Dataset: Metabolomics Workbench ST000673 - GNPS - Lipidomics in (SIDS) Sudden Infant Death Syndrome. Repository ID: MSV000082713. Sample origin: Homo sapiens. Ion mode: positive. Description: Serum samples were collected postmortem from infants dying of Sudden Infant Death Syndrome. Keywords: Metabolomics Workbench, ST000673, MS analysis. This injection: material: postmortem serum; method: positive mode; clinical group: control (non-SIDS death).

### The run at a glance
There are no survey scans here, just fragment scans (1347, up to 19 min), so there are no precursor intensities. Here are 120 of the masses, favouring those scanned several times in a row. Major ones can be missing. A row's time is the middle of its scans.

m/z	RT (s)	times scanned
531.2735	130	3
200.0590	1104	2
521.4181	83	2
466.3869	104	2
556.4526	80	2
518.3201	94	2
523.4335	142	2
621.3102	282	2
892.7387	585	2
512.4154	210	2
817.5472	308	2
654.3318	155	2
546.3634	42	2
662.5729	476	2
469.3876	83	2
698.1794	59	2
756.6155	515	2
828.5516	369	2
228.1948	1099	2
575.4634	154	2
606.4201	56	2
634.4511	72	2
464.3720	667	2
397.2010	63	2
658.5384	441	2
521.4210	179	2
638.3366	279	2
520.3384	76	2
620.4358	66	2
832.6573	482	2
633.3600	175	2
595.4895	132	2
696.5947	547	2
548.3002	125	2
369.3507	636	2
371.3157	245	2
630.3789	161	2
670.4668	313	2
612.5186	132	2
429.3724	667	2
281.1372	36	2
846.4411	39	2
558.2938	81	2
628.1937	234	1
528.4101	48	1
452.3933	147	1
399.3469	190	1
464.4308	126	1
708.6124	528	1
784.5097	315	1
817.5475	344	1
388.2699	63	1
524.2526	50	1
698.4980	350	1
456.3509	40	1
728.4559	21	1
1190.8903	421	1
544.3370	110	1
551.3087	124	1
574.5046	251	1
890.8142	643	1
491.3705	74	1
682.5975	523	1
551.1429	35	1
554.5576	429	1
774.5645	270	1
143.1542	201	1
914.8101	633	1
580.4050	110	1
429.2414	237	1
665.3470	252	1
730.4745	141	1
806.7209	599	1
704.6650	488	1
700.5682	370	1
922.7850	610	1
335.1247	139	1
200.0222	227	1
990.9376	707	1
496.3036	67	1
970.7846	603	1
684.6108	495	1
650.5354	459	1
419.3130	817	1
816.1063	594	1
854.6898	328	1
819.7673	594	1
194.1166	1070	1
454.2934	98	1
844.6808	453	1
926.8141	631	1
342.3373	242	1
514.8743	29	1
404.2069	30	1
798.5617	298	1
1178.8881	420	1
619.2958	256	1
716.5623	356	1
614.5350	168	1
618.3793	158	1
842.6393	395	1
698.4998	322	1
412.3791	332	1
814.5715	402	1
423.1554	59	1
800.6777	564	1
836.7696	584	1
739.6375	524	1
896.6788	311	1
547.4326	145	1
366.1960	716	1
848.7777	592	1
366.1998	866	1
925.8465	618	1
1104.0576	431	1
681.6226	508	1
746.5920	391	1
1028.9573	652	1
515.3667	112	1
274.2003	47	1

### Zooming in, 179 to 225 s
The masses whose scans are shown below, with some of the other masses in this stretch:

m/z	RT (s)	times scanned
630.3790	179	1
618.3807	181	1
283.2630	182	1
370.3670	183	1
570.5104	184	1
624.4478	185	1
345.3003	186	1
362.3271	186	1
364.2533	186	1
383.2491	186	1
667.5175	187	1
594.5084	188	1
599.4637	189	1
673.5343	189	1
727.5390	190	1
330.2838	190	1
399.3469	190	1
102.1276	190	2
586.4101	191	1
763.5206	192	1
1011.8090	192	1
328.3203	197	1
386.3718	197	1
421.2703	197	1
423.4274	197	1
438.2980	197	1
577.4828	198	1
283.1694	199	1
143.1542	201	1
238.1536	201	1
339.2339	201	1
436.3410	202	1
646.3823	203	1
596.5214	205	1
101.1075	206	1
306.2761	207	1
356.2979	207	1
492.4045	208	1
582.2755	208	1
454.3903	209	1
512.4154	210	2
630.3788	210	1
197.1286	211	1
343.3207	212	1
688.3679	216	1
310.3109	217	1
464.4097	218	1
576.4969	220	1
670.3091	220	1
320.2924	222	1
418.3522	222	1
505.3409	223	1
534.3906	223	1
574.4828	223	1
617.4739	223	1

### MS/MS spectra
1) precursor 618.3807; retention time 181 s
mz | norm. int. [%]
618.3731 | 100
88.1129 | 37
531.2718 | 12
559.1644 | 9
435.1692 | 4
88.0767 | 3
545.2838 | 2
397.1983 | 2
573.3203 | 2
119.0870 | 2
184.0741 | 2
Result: By mass alone: 88.1129 C5H14N+, 88.0767 C4H10NO+.

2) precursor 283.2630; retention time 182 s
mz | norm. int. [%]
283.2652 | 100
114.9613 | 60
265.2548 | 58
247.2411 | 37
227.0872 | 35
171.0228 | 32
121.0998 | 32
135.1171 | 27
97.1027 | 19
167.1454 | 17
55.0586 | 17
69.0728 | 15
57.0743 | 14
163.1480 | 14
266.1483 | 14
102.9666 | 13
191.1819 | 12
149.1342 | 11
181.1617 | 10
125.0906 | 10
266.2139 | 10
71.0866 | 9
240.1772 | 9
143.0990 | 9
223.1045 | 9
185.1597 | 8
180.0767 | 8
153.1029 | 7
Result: Ion formula C18H35O2+; adduct and structure open.

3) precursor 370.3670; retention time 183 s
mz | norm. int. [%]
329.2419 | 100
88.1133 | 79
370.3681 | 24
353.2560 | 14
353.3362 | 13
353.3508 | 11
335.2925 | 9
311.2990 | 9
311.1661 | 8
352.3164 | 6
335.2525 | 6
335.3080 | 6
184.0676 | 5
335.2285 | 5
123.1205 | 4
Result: Ion formula C23H48NO2+; adduct and structure open. This scan alone may not settle the call.

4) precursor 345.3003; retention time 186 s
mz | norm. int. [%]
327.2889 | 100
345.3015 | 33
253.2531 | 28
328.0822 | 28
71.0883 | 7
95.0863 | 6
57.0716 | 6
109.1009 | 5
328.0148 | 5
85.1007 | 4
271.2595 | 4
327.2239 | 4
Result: Ion C20H41O4+, likely [M+H]+ of C20H40O4; structure open. This scan alone may not settle the call.
Fragment ions:
m/z 85.1007 C6H13+
m/z 95.0863 C7H11+
m/z 109.1009 C8H13+
m/z 253.2531 C17H33O+ loss of C3H8O3
m/z 327.2889 C20H39O3+ loss of H2O
m/z 345.3015 precursor

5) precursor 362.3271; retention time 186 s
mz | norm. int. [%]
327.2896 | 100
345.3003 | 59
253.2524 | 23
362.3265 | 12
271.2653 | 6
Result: Appears at about the same time as scan 4, and together they fit one molecule, C20H40O4, as [M+H]+ there and [M+NH4]+ here. Probably MG 17:0, C20H40O4, as [M+NH4]+.
Fragment ions:
m/z 253.2524 C17H33O+
m/z 327.2896 C20H39O3+ loss of H2O + NH3
m/z 345.3003 C20H41O4+ loss of NH3
m/z 362.3265 precursor

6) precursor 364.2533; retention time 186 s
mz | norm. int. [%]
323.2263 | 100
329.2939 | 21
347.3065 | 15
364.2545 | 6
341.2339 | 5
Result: Candidate ion formulas, none certain: C18H38NO4S+, score 0.10.

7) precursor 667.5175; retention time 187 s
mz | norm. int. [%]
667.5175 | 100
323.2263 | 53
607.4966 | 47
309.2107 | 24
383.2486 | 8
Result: Losses from the precursor: C2H4O2 to 607.4966. Candidate ion formulas, none certain: C36H77O6P2+, score 0.33.

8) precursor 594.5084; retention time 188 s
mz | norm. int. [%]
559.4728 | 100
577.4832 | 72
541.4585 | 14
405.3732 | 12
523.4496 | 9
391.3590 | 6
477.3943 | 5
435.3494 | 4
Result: Ion C36H68NO5+, likely [M+NH4]+ of C36H64O5; structure open.
Fragment ions:
m/z 391.3590 C26H47O2+
m/z 405.3732 C27H49O2+
m/z 435.3494 C27H47O4+
m/z 477.3943 C30H53O4+
m/z 523.4496 C36H59O2+
m/z 541.4585 C36H61O3+ loss of 2 H2O + NH3
m/z 559.4728 C36H63O4+ loss of H2O + NH3
m/z 577.4832 C36H65O5+ loss of NH3

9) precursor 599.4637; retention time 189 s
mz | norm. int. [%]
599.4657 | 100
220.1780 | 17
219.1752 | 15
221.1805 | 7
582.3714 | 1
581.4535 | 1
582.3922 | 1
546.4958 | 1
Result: Comes out with scan 8, and the two masses fit one molecule, C36H64O5, as [M+NH4]+ there and [M+Na]+ here. That would make the ion C36H64NaO5+.

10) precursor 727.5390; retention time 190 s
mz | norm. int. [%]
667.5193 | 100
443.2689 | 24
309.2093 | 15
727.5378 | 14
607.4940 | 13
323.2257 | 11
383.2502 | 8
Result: Losses from the precursor: C2H4O2 to 667.5193. Candidate ion formulas, none certain: C40H76N2O7P+, score 0.26; C38H81O8P2+, score 0.17.

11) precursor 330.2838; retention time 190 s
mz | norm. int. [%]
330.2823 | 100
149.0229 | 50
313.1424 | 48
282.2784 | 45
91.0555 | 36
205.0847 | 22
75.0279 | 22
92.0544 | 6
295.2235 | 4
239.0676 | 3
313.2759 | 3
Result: Ion C19H40NOS+, likely [M+H]+ of C19H39NOS; structure open.

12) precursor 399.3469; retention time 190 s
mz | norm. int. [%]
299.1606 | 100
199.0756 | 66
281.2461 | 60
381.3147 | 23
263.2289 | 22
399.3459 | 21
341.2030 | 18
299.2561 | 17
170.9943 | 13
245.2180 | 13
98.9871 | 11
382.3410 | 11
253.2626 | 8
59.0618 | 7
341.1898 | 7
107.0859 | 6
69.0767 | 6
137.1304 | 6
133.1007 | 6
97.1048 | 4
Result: Tentative composition C24H47O4+.

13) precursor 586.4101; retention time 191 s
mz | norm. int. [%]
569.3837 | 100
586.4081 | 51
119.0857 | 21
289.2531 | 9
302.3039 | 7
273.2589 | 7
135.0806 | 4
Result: Losses from the precursor: NH3 to 569.3837. By mass alone: 119.0857 C9H11+.

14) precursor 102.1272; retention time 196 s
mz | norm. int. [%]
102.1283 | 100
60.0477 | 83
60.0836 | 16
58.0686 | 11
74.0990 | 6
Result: Tentative composition C6H16N+.

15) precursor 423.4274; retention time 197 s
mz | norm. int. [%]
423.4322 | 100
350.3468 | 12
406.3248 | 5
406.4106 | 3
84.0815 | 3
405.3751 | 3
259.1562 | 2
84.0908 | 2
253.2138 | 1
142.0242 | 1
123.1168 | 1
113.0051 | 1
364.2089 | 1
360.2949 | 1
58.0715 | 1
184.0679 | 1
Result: By mass alone: 123.1168 C9H15+, 84.0815 C5H10N+. Often a marker: 84.0815 (lysine or pipecolate immonium); isomers are possible.

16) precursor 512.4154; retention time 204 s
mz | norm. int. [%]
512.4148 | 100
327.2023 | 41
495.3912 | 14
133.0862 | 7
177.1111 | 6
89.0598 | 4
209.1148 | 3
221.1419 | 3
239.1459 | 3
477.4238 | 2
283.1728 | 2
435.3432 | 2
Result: Ion C26H58NO8+, likely [M+NH4]+ of C26H54O8; structure open.
Structure candidates for C26H54O8 [M+NH4]+, most likely first:
Dodecylheptaglycol, CCCCCCCCCCCCOCCOCCOCCOCCOCCOCCOCCO, p=14%
CCCCCCCCCCC(C)OCCOCCOCCOCCOCCOCCOCCO (in silico), p=7%
CCCCCCCC(CCCC)OCCOCCOCCOCCOCCOCCOCCO, p=6%
none of these, p=73%
Fragment ions:
m/z 89.0598 C4H9O2+
m/z 133.0862 C6H13O3+
m/z 177.1111 C8H17O4+
m/z 327.2023 C14H31O8+
m/z 495.3912 C26H55O8+ loss of NH3
m/z 512.4148 precursor

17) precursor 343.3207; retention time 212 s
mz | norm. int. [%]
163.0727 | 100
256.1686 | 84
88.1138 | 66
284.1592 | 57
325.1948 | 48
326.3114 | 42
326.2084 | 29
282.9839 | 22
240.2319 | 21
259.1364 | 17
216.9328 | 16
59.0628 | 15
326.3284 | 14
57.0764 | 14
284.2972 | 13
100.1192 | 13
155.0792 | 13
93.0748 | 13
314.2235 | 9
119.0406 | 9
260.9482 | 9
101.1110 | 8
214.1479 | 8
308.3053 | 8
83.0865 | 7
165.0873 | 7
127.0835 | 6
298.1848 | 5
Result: Tentative composition C21H43O3+.

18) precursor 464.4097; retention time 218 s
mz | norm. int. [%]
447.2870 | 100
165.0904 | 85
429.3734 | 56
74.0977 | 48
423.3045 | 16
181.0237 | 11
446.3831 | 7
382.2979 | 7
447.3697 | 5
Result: Tentative composition C29H54NO3+. This scan alone may not settle the call.

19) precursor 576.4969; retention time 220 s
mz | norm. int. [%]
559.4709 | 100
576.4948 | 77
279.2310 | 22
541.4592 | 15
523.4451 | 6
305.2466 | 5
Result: Ion C36H66NO4+, likely [M+NH4]+ of C36H62O4; structure open.
Fragment ions:
m/z 279.2310 C18H31O2+
m/z 305.2466 C20H33O2+
m/z 541.4592 C36H61O3+ loss of H2O + NH3
m/z 559.4709 C36H63O4+ loss of NH3
m/z 576.4948 precursor

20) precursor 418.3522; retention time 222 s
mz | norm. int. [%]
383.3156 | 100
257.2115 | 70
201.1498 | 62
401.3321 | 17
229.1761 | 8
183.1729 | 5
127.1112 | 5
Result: Ion C23H48NO5+, likely [M+NH4]+ of C23H44O5; structure open. Likely class: Glycerolipids.
Fragment ions:
m/z 127.1112 C8H15O+
m/z 201.1498 C11H21O3+
m/z 257.2115 C15H29O3+
m/z 383.3156 C23H43O4+ loss of H2O + NH3

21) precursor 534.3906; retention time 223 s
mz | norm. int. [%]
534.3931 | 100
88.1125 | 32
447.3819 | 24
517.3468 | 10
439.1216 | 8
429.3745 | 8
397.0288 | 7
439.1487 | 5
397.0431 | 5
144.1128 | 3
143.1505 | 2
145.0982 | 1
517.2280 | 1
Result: By mass alone: 144.1128 C6H14N3O+, 88.1125 C5H14N+.

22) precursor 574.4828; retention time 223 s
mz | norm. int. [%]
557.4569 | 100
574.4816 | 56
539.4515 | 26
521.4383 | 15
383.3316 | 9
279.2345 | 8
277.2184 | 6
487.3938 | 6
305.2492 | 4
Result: Ion formula C36H64NO4+; adduct and structure open.
Structure candidates for C36H60O4 [M+NH4]+, most likely first:
CCC=CCC=CCC=CCCCCCCCC(=O)OOC(=O)CCCCCCCC=CCC=CCCCCC, p=7%
CCC=CCC=CCC=CCCCCCCCC(=O)OC(CCCCCCC=CCC=CCCCCC)C(=O)O, p=5%
C=CCCCCC1C=CC(CCCCCCCC(=O)O)C(C=CCCCCCCCC(=O)O)C1CCCCC=C, p=4%
none of these, p=84%
Fragment ions:
m/z 305.2492 C20H33O2+
m/z 383.3316 C27H43O+
m/z 521.4383 C36H57O2+ loss of 2 H2O + NH3
m/z 557.4569 C36H61O4+ loss of NH3
m/z 574.4816 precursor

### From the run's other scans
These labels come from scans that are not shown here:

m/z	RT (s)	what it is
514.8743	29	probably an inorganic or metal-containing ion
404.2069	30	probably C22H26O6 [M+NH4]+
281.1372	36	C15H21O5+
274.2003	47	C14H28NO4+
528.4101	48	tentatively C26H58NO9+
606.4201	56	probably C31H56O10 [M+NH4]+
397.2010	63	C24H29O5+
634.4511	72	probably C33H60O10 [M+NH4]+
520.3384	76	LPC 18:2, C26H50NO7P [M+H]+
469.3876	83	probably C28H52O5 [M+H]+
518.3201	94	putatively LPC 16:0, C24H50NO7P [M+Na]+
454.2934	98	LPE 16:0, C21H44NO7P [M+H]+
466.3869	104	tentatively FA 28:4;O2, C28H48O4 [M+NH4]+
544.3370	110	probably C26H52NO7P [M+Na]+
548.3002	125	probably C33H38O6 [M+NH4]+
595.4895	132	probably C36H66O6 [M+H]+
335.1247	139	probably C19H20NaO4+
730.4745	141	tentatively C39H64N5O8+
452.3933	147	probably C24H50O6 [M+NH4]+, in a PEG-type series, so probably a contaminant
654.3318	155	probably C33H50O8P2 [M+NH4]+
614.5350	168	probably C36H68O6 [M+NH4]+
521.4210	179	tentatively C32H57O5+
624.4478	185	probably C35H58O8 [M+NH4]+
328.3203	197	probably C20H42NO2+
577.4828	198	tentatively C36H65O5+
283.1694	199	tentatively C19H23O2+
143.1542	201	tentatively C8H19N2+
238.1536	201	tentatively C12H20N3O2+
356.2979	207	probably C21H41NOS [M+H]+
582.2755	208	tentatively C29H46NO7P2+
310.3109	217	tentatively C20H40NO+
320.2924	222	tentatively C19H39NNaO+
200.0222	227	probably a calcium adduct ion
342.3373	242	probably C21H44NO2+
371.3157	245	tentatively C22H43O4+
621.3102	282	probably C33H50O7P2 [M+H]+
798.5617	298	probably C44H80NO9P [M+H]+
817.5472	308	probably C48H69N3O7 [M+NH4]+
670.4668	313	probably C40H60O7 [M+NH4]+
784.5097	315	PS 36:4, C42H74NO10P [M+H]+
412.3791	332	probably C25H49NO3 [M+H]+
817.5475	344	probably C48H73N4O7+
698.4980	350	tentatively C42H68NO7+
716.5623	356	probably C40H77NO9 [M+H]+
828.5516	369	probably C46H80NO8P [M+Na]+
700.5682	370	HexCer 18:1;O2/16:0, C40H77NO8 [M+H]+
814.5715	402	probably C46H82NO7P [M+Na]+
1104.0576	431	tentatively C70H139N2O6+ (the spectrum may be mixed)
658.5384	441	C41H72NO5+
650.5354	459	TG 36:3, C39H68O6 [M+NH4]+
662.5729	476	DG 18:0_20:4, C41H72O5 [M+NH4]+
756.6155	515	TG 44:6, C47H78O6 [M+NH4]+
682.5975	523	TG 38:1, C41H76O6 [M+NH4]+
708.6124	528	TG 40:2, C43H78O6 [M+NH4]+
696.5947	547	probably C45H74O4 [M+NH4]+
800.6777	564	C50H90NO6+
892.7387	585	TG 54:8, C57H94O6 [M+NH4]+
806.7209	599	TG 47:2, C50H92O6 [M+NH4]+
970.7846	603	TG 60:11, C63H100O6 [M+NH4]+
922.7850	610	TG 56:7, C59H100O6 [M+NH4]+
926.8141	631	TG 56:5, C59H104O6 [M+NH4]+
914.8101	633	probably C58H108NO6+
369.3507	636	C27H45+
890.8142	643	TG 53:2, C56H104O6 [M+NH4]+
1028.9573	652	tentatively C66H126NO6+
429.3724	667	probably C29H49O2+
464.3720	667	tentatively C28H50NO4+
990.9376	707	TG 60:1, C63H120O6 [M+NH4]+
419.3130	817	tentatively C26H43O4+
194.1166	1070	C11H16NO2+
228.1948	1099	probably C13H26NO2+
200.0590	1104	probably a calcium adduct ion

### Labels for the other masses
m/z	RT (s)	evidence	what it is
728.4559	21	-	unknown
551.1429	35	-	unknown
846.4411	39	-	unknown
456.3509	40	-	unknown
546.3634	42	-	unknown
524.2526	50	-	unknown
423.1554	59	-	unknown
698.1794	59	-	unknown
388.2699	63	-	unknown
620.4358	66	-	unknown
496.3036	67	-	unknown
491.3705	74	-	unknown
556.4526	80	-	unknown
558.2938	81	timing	probably [M+K]+ of the molecule that gives 520.3384 (LPC 18:2)
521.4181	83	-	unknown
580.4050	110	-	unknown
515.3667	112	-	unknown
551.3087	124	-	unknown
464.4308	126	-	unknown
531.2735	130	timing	probably [M+H]+ of the molecule that gives 548.3002 (C33H38O6)
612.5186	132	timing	probably [M+NH4]+ of the molecule that gives 595.4895 (C36H66O6)
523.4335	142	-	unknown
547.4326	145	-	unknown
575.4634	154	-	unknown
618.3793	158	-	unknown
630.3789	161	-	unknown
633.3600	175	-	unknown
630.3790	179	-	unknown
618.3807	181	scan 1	unknown
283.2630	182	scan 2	probably C18H35O2+
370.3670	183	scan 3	probably C23H48NO2+
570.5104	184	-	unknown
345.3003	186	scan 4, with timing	probably [M+H]+ of the molecule that gives 362.3271 (likely MG 17:0)
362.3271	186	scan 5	likely MG 17:0, C20H40O4 [M+NH4]+
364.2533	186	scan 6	unknown
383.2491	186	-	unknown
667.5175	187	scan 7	unknown
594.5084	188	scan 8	probably C36H64O5 [M+NH4]+
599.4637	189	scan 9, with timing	probably [M+Na]+ of the molecule that gives 594.5084 (C36H64O5)
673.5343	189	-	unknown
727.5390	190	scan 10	unknown
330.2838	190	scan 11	probably C19H39NOS [M+H]+
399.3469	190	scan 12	tentatively C24H47O4+
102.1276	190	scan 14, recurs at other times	tentatively C6H16N+ (perhaps background, or a peak's tail)
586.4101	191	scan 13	unknown
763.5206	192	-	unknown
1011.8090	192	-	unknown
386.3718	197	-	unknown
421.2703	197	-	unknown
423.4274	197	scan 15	unknown
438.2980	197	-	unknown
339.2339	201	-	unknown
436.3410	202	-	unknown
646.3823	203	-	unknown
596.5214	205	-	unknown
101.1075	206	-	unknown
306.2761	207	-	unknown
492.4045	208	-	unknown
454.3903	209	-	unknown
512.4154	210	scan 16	probably C26H54O8 [M+NH4]+
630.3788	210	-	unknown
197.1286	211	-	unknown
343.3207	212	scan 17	tentatively C21H43O3+
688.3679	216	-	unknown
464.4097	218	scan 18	tentatively C29H54NO3+
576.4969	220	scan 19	probably C36H62O4 [M+NH4]+
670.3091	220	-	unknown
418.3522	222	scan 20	probably C23H44O5 [M+NH4]+
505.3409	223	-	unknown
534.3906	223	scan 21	unknown
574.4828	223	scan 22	C36H64NO4+
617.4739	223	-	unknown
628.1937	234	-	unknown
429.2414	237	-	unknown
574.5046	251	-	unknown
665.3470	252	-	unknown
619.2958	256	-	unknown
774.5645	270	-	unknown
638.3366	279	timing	probably [M+NH4]+ of the molecule that gives 621.3102 (C33H50O7P2)
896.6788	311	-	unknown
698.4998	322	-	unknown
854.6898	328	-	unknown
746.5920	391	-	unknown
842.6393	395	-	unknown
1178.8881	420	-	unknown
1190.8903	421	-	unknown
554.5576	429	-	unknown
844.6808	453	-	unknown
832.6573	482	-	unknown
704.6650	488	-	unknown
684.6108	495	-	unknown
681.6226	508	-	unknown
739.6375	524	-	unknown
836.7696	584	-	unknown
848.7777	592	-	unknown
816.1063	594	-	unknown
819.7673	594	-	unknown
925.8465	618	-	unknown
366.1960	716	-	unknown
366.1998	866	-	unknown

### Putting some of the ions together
- At 76 s, 2 masses probably come from one molecule, LPC 18:2 (C26H50NO7P): 520.3384 [M+H]+ and 558.2938 [M+K]+.
- At 125 s, 2 masses probably come from one molecule, C33H38O6: 548.3002 [M+NH4]+ and 531.2735 [M+H]+.
- At 132 s, 2 masses probably come from one molecule, C36H66O6: 595.4895 [M+H]+ and 612.5186 [M+NH4]+.
- At 186 s, 2 masses probably come from one molecule, likely MG 17:0 (C20H40O4): 362.3271 [M+NH4]+ and 345.3003 [M+H]+.
- At 188 s, 2 masses probably come from one molecule, C36H64O5: 594.5084 [M+NH4]+ and 599.4637 [M+Na]+.
- At 282 s, 2 masses probably come from one molecule, C33H50O7P2: 621.3102 [M+H]+ and 638.3366 [M+NH4]+.